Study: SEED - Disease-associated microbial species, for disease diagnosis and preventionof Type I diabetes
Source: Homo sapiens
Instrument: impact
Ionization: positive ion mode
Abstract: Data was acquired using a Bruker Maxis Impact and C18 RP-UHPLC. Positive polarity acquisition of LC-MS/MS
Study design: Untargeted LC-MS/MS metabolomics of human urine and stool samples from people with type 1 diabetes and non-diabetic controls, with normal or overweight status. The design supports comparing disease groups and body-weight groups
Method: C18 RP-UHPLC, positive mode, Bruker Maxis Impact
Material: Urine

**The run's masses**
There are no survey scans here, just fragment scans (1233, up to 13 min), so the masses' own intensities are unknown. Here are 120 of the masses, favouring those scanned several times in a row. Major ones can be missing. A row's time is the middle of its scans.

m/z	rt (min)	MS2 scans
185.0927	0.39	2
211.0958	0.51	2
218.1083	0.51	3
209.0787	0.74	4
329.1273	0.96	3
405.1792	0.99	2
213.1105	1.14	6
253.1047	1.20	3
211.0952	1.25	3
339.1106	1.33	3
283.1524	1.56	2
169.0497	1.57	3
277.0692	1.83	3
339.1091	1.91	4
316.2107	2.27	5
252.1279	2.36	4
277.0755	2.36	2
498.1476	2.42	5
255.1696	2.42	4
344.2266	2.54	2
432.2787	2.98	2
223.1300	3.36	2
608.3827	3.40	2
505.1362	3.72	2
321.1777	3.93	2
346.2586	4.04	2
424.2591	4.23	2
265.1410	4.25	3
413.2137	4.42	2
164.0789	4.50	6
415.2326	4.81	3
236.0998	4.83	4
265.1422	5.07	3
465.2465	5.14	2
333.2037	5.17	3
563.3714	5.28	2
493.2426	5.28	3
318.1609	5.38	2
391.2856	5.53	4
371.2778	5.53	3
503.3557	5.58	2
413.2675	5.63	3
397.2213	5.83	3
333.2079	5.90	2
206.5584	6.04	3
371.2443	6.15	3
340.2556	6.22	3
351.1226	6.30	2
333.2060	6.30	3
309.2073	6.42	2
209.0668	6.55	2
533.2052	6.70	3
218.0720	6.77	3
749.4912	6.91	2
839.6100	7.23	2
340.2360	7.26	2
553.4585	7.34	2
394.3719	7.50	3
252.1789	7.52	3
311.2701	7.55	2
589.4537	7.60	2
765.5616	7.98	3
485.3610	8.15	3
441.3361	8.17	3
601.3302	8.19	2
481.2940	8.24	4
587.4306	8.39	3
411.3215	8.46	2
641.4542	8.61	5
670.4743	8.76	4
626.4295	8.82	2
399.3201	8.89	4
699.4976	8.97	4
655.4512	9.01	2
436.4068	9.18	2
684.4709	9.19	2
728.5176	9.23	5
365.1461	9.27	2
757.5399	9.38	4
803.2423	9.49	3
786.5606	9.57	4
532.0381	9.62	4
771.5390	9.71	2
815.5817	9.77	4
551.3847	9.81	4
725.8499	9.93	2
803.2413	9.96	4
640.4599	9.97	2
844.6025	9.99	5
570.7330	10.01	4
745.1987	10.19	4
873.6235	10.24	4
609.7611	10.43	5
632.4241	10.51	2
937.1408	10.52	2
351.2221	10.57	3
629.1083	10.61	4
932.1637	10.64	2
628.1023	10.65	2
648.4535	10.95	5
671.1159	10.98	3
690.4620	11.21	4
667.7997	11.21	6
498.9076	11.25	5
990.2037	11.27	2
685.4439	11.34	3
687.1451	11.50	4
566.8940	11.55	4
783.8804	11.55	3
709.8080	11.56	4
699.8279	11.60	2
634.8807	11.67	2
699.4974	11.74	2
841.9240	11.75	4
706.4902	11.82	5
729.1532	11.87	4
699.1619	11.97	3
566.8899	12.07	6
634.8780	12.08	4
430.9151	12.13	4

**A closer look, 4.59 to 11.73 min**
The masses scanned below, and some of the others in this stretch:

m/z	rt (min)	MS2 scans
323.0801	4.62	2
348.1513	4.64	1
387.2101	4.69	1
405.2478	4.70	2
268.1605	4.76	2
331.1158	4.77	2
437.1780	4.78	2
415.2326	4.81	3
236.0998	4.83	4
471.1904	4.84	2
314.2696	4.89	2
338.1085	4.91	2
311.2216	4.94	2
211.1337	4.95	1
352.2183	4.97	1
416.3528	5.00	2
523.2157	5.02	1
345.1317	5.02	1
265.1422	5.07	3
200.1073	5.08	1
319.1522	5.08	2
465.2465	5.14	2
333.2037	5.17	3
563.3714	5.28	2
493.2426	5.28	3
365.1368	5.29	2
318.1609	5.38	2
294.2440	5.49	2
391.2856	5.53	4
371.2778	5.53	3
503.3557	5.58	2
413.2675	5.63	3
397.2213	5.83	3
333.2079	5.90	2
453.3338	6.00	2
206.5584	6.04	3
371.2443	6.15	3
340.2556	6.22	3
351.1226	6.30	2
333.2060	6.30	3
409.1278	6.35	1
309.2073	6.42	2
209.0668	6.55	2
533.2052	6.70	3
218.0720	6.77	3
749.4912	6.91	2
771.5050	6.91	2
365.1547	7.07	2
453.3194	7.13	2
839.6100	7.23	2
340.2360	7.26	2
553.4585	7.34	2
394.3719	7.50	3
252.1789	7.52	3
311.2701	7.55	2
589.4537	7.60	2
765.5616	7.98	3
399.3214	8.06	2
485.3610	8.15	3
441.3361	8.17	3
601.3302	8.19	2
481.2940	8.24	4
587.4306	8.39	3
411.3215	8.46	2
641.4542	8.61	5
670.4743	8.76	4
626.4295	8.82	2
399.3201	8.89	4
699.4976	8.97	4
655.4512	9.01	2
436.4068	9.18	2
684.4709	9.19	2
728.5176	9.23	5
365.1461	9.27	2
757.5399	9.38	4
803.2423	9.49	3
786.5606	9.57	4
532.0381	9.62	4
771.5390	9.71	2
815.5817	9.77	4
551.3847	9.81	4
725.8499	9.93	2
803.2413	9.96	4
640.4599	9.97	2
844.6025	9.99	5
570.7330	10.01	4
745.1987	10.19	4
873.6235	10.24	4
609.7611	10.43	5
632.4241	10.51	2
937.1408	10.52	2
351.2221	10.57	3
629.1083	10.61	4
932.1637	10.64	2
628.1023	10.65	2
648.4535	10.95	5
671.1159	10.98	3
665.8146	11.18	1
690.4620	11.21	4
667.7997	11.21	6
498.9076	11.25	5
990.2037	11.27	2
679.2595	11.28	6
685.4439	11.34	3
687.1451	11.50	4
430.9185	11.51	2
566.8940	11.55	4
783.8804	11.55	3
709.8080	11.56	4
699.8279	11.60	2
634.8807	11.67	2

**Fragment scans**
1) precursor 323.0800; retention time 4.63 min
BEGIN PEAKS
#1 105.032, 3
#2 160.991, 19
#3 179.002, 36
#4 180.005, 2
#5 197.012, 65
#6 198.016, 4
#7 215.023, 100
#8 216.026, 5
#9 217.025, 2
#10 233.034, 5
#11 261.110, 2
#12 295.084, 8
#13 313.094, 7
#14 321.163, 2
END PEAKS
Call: Reads as metal adduct ion.

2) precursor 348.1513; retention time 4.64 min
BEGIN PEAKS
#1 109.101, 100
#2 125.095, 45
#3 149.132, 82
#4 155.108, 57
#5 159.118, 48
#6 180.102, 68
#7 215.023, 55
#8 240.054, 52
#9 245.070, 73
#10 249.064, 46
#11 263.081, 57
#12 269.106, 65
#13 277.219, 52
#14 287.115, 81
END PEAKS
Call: Formula: undetermined. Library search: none.

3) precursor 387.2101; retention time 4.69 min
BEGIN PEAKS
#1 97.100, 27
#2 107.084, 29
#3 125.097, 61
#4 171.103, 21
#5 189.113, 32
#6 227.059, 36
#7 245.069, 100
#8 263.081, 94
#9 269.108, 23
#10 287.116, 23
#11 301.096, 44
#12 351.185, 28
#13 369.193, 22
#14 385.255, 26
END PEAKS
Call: Fragments with one fitting formula: 97.100 C7H13+. Formula: undetermined. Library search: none.

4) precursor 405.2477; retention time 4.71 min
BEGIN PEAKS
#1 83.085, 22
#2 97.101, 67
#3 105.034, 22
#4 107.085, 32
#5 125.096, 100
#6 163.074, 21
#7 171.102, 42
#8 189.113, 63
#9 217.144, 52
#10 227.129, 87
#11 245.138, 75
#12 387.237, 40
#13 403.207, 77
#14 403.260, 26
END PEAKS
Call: Ion formula probably C20H37O8+.
Peaks:
83.085: C6H11+
97.101: C7H13+
105.034: C7H5O+
107.085: C8H11+
125.096: C8H13O+
163.074: C10H11O2+
171.102: C9H15O3+
189.113: C9H17O4+
217.144: C11H21O4+
227.129: C12H19O4+
245.138: C12H21O5+
387.237: C20H35O7+

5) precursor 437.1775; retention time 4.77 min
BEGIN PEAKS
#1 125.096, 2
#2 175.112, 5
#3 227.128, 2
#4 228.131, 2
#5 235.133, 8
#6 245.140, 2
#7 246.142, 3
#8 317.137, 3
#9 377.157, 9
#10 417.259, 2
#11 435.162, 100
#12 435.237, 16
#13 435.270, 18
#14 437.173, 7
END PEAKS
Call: Ion C20H30NaO9+, likely [M+Na]+ of C20H30O9; structure open.

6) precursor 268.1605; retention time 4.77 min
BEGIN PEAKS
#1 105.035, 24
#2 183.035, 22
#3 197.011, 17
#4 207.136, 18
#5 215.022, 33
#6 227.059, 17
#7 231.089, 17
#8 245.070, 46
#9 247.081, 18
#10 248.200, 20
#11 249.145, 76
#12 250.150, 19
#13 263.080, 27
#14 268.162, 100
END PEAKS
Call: Formula: undetermined. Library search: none.

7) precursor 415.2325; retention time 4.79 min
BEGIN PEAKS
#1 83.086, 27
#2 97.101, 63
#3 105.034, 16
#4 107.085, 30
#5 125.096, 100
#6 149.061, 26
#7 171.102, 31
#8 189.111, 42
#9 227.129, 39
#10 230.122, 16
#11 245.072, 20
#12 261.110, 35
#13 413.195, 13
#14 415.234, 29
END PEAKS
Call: Ion formula probably C21H35O8+.
Peaks:
83.086: C6H11+
97.101: C7H13+
105.034: C7H5O+
107.085: C8H11+
125.096: C8H13O+
149.061: C9H9O2+
171.102: C9H15O3+
189.111: C9H17O4+
227.129: C12H19O4+
415.234: precursor

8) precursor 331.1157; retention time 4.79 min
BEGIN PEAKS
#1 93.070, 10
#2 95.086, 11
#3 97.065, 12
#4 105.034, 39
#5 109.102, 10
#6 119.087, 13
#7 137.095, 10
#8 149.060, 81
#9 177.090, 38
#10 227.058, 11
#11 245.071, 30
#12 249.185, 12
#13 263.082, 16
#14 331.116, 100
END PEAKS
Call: Ion formula probably C18H19O6+. This scan alone may not settle the call.
Peaks:
93.070: C7H9+
95.086: C7H11+
97.065: C6H9O+
105.034: C7H5O+
109.102: C8H13+
119.087: C9H11+
137.095: C9H13O+
149.060: C9H9O2+
177.090: C11H13O2+
331.116: precursor

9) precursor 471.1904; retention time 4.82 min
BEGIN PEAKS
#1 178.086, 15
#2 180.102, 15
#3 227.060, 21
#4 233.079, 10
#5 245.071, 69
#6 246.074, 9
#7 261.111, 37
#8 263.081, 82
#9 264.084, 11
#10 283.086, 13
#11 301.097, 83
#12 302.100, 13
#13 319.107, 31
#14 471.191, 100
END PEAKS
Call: Candidate ion formulas, none certain: C21H32N2O8P+, score 0.18; C28H27N2O5+, score 0.14; C23H27N4O7+, score 0.08. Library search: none.

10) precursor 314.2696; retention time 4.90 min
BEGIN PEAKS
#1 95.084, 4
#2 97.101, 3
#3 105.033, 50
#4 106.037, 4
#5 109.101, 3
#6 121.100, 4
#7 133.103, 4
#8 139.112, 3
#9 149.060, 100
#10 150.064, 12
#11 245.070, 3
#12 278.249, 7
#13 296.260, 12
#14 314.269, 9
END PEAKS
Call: Ion formula C18H36NO3+; adduct and structure open.

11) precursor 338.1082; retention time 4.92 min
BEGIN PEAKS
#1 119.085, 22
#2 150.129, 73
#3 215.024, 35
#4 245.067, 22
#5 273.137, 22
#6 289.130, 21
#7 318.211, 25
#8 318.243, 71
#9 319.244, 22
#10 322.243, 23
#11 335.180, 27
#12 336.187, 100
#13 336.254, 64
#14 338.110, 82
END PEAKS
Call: Fragments with one fitting formula: 150.129 C10H16N+. Formula: undetermined. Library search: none.

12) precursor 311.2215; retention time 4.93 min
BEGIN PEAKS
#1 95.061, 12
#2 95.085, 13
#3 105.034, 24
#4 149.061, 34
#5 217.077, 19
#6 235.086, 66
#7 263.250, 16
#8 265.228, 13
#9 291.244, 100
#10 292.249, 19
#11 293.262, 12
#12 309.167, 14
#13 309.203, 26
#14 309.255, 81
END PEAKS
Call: Ion formula probably C18H31O4+. Much of the strong signal is not assigned to this ion.

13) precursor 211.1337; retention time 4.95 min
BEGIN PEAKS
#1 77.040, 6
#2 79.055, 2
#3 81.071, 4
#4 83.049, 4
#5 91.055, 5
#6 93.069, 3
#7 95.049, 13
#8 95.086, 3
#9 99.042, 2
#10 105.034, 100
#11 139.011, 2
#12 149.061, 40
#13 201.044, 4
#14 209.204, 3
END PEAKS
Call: Ion C12H19O3+, likely [M+H]+ of C12H18O3; structure open.
Peaks:
77.040: C6H5+
81.071: C6H9+
91.055: C7H7+
95.049: C6H7O+
105.034: C7H5O+
149.061: C9H9O2+

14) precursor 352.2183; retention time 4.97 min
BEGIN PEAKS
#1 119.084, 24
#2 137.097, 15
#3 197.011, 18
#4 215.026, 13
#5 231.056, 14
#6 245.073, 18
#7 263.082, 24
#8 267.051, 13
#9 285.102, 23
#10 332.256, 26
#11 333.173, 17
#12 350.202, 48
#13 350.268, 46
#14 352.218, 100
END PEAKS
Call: Formula: undetermined. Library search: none.

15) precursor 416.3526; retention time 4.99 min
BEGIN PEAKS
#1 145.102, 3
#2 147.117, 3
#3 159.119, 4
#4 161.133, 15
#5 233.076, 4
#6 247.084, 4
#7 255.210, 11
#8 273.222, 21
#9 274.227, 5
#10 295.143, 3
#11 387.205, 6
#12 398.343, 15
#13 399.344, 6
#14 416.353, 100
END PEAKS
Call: [M+H]+ of C27H45NO2, probably Tomatidine, CC1CCC2(NC1)OC1CC3C4CCC5CC(O)CCC5(C)C4CCC3(C)C1C2C.
Possible structures for C27H45NO2 [M+H]+ (probability):
Tomatidine, CC1CCC2(NC1)OC1CC3C4CCC5CC(O)CCC5(C)C4CCC3(C)C1C2C: 0.85
not listed: 0.15
Peaks:
145.102: C11H13+
147.117: C11H15+
161.133: C12H17+
255.210: C19H27+
273.222: C19H29O+
398.343: C27H44NO+
416.353: precursor

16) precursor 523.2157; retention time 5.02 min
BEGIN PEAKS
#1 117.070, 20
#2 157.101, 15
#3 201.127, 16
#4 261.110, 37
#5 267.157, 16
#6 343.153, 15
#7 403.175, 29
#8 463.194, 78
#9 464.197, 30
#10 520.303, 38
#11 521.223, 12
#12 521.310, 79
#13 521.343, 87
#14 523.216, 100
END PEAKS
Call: Ion C24H36NaO11+, likely [M+Na]+ of C24H36O11; structure open.
Peaks:
117.070: C9H9+
157.101: C12H13+
343.153: C18H24NaO5+
463.194: C22H32NaO9+
523.216: precursor

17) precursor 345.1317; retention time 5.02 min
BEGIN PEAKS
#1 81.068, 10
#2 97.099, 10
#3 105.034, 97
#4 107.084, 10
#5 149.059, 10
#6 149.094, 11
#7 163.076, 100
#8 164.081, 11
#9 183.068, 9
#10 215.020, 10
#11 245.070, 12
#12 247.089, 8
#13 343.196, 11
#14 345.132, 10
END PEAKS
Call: Ion formula probably C19H21O6+.
Peaks:
81.068: C6H9+
97.099: C7H13+
105.034: C7H5O+
107.084: C8H11+
149.059: C9H9O2+
149.094: C10H13O+
163.076: C10H11O2+
345.132: precursor

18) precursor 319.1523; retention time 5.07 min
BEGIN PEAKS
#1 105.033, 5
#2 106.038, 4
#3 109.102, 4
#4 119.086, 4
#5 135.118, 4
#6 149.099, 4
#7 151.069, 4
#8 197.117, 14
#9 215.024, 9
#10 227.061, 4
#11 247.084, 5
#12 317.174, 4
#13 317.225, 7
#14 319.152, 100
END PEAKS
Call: Ion formula probably C16H24NaO5+. The call may need more than this one scan.

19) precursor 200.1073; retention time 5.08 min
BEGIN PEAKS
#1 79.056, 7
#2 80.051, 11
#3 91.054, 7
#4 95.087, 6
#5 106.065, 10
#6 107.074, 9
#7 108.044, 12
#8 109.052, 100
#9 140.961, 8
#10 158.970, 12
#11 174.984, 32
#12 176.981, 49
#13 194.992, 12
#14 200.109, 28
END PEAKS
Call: Ion C13H14NO+, likely [M+H]+ of C13H13NO; structure open. Class: Benzene and substituted derivatives.
Peaks:
79.056: C6H7+
80.051: C5H6N+
91.054: C7H7+
95.087: C7H11+
106.065: C7H8N+
108.044: C6H6NO+
200.109: precursor

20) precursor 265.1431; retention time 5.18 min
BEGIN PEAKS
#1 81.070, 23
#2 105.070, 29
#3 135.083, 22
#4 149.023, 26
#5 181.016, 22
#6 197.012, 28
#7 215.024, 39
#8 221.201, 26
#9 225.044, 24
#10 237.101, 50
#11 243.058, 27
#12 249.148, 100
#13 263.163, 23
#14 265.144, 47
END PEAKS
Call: Ion formula probably C15H21O4+. Much of the strong signal is not assigned to this ion.

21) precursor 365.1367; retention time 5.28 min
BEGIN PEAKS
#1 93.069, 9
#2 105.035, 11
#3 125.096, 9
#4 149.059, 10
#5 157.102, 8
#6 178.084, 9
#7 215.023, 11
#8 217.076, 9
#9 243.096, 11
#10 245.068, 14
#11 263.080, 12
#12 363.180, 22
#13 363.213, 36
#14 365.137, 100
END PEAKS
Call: Formula: undetermined. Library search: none.

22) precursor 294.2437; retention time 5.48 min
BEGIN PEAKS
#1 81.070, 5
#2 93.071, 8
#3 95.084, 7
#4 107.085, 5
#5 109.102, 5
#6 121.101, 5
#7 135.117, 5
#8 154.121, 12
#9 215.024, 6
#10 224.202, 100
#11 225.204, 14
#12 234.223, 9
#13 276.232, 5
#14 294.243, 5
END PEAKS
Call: Ion formula C18H32NO2+; adduct and structure open. This scan alone may not settle the call.
Peaks:
81.070: C6H9+
93.071: C7H9+
95.084: C7H11+
107.085: C8H11+
109.102: C8H13+
121.101: C9H13+
135.117: C10H15+
154.121: C9H16NO+
224.202: C14H26NO+
234.223: C16H28N+
276.232: C18H30NO+
294.243: precursor

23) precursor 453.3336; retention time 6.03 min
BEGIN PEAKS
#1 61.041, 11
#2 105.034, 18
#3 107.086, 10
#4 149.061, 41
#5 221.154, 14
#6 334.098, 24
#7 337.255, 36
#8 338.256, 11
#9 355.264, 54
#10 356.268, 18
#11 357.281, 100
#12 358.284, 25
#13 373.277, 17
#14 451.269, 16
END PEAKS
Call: Fragments with one fitting formula: 107.086 C8H11+. Candidate ion formulas, none certain: C25H45N2O5+, score 0.19; C30H45O3+, score 0.16. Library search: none.

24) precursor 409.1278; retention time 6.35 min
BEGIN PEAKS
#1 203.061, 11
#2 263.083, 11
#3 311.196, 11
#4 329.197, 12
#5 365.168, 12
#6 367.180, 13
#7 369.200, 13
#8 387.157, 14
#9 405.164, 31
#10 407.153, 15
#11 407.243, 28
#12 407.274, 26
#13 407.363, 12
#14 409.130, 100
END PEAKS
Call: Formula: undetermined. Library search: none.

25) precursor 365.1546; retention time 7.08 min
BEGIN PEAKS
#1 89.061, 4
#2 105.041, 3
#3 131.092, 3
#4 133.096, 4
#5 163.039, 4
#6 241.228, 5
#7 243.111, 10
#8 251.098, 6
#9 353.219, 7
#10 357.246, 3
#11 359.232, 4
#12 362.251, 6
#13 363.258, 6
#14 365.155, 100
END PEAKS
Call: Fragments with one fitting formula: 133.096 C5H13N2O2+, 89.061 C4H9O2+. Formula: undetermined. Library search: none.

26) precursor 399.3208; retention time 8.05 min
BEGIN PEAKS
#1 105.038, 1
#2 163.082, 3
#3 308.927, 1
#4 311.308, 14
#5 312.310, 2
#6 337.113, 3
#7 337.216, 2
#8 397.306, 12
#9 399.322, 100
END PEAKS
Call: Candidate ion formulas, none certain: C22H43N2O4+, score 0.18. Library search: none.

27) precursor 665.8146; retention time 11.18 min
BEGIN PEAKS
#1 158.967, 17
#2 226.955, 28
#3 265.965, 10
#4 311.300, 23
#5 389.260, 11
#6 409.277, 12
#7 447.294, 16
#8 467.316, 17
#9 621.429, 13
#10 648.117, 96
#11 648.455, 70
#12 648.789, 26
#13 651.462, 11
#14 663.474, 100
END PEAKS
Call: Precursor loses NH3 to 648.789. Formula: undetermined. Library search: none.

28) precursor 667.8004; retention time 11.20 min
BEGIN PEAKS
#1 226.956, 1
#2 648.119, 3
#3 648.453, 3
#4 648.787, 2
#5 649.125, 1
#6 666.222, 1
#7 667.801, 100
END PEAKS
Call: Reads as inorganic or metal-containing ion. This scan alone may not settle the call.

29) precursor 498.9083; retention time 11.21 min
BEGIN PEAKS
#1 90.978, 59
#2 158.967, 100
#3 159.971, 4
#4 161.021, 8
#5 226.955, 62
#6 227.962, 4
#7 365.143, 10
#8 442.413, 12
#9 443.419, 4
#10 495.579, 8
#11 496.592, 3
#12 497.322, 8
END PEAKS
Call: Probably not a sample metabolite as such: salt cluster ion, C7H3O10F6Na6+.

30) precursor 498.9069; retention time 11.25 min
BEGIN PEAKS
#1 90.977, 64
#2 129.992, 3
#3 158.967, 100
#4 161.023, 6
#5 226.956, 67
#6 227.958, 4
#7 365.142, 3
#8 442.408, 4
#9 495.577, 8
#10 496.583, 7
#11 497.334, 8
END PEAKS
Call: Probably not a sample metabolite as such: salt cluster ion, C7H3O10F6Na6+.

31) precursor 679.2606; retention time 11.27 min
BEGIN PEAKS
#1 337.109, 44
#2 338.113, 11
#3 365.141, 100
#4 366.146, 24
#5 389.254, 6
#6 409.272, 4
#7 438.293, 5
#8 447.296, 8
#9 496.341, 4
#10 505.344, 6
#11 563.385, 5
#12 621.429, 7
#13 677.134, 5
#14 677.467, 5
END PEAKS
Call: Formula: undetermined. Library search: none.

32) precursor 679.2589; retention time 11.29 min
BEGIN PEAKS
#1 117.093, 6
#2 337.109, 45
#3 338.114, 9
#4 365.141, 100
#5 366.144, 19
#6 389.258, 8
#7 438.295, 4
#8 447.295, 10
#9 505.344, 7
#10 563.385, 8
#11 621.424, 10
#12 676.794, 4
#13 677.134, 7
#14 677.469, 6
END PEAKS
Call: Candidate ion formulas, none certain: C33H43O15+, score 0.43. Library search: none.

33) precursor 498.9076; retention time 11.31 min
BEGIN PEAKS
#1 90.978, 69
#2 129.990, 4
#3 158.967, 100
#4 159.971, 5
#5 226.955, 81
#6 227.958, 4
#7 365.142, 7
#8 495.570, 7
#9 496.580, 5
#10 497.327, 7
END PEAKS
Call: Probably not a sample metabolite as such: salt cluster ion, C7H3O10F6Na6+.

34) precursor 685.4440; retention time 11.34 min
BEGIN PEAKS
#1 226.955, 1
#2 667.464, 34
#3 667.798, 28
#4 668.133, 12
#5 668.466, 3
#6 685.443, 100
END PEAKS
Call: Ion formula probably C42H63NaO4P+. Another ion of the same compound would help confirm this.

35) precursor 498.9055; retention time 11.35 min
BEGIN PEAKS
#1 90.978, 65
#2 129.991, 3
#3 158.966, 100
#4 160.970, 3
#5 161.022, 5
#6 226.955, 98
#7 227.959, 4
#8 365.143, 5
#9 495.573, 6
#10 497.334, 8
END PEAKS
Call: Reads as salt cluster ion.

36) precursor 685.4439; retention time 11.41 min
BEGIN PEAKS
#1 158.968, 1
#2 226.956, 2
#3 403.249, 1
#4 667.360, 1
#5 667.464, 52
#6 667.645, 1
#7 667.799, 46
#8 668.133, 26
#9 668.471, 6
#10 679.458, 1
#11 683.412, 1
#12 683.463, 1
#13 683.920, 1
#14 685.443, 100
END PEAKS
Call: Ion formula probably C42H63NaO4P+. Another ion of the same compound would help confirm this. Much of the strong signal is not assigned to this ion.

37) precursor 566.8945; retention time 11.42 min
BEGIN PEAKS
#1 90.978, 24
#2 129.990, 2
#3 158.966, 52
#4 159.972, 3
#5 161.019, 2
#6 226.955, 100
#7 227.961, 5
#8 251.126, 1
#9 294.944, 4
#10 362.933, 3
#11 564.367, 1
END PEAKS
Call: Reads as inorganic or metal-containing ion.

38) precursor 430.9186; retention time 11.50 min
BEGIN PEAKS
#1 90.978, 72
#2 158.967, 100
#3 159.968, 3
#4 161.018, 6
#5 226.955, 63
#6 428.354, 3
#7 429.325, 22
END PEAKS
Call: Probably not a sample metabolite as such: salt cluster ion, C6H6O12Na7+.

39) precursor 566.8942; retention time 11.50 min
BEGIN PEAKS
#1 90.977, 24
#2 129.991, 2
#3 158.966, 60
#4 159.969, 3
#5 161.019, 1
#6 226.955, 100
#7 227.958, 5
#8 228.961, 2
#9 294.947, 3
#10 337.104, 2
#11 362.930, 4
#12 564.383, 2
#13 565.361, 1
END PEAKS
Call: Reads as inorganic or metal-containing ion.

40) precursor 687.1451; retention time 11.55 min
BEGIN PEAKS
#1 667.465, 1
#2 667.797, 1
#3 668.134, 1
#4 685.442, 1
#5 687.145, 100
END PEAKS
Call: Reads as inorganic or metal-containing ion. This scan alone may not settle the call.

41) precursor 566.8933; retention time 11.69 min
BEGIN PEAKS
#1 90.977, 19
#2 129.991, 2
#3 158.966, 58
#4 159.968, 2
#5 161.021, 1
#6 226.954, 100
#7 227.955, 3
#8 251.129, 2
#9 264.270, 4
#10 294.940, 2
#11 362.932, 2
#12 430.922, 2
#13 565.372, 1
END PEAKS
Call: Reads as salt cluster ion.

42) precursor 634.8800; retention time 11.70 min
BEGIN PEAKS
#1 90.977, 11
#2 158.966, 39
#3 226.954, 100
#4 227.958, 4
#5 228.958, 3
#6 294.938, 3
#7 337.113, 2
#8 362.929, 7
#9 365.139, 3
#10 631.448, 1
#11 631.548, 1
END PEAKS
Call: Reads as salt cluster ion.

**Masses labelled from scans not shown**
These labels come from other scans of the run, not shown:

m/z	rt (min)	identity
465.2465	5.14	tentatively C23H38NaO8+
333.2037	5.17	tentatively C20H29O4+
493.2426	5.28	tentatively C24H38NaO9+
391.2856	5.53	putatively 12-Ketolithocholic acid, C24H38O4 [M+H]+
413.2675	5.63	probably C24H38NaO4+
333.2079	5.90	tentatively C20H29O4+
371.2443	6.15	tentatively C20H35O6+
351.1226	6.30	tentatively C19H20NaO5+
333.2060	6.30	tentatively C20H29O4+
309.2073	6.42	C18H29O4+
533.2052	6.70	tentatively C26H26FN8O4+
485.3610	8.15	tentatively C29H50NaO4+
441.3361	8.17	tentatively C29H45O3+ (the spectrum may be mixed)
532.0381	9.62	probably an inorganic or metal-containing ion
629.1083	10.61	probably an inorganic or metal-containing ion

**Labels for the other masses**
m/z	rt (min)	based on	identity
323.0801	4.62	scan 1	probably a metal adduct ion
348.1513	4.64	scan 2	not assigned
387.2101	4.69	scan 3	not assigned
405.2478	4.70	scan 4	tentatively C20H37O8+
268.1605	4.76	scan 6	not assigned
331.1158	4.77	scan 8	tentatively C18H19O6+
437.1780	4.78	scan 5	probably C20H30O9 [M+Na]+
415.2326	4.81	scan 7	tentatively C21H35O8+
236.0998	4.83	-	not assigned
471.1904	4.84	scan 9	not assigned
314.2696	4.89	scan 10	probably C18H36NO3+
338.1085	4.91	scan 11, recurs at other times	not assigned (perhaps background, or a peak's tail)
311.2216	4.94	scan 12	tentatively C18H31O4+ (the spectrum may be mixed)
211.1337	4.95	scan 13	probably C12H18O3 [M+H]+
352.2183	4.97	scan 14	not assigned
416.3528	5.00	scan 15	likely Tomatidine, C27H45NO2 [M+H]+
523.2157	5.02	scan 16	probably C24H36O11 [M+Na]+
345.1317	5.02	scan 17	tentatively C19H21O6+
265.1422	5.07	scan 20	tentatively C15H21O4+ (the spectrum may be mixed)
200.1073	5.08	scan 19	probably C13H13NO [M+H]+
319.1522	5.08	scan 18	tentatively C16H24NaO5+
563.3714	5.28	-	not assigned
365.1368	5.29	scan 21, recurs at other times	not assigned (perhaps background, or a peak's tail)
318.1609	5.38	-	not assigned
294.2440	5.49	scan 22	probably C18H32NO2+
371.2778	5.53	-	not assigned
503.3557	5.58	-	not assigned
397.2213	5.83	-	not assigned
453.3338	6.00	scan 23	not assigned
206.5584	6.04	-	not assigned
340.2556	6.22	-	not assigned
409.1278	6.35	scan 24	not assigned
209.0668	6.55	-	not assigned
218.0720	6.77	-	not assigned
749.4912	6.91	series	probably a PEG-type polymer or detergent, one of a series with steps of C2H4O
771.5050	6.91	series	probably a PEG-type polymer or detergent, one of a series with steps of C2H4O
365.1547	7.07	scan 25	not assigned
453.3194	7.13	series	probably a PEG-type polymer or detergent, one of a series with steps of C2H4O
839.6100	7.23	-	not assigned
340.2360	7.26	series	probably a PEG-type polymer or detergent, one of a series with steps of C2H4O
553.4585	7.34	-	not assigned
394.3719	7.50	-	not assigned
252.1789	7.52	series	probably a PEG-type polymer or detergent, one of a series with steps of C2H4O
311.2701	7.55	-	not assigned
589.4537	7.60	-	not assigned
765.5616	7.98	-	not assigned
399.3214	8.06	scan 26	not assigned
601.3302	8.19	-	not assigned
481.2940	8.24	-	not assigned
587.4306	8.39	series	probably a PEG-type polymer or detergent, one of a series with steps of C2H4O
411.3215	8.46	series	probably a PEG-type polymer or detergent, one of a series with steps of C2H4O
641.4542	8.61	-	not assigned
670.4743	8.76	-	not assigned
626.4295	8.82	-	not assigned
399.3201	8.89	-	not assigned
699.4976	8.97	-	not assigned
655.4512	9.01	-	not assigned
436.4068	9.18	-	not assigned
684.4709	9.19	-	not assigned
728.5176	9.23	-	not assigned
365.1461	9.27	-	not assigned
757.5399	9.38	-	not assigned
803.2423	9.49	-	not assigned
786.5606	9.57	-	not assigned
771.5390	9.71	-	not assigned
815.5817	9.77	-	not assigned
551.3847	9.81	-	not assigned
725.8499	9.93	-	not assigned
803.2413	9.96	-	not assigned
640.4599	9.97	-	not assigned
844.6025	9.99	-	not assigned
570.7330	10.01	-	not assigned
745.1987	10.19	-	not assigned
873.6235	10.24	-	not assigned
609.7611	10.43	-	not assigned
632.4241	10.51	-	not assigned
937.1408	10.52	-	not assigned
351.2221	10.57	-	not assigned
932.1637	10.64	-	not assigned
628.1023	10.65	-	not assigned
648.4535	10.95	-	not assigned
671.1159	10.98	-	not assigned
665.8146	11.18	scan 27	not assigned
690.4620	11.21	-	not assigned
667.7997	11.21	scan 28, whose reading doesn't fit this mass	not assigned
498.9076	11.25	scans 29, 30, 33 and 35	probably a salt cluster ion
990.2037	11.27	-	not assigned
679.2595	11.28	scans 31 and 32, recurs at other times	not assigned (perhaps background, or a peak's tail)
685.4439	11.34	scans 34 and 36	tentatively C42H63NaO4P+
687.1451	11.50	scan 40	probably an inorganic or metal-containing ion
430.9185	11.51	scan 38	probably a salt cluster ion
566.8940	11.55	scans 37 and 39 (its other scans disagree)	probably an inorganic or metal-containing ion
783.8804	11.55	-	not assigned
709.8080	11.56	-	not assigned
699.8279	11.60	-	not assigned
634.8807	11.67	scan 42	probably a salt cluster ion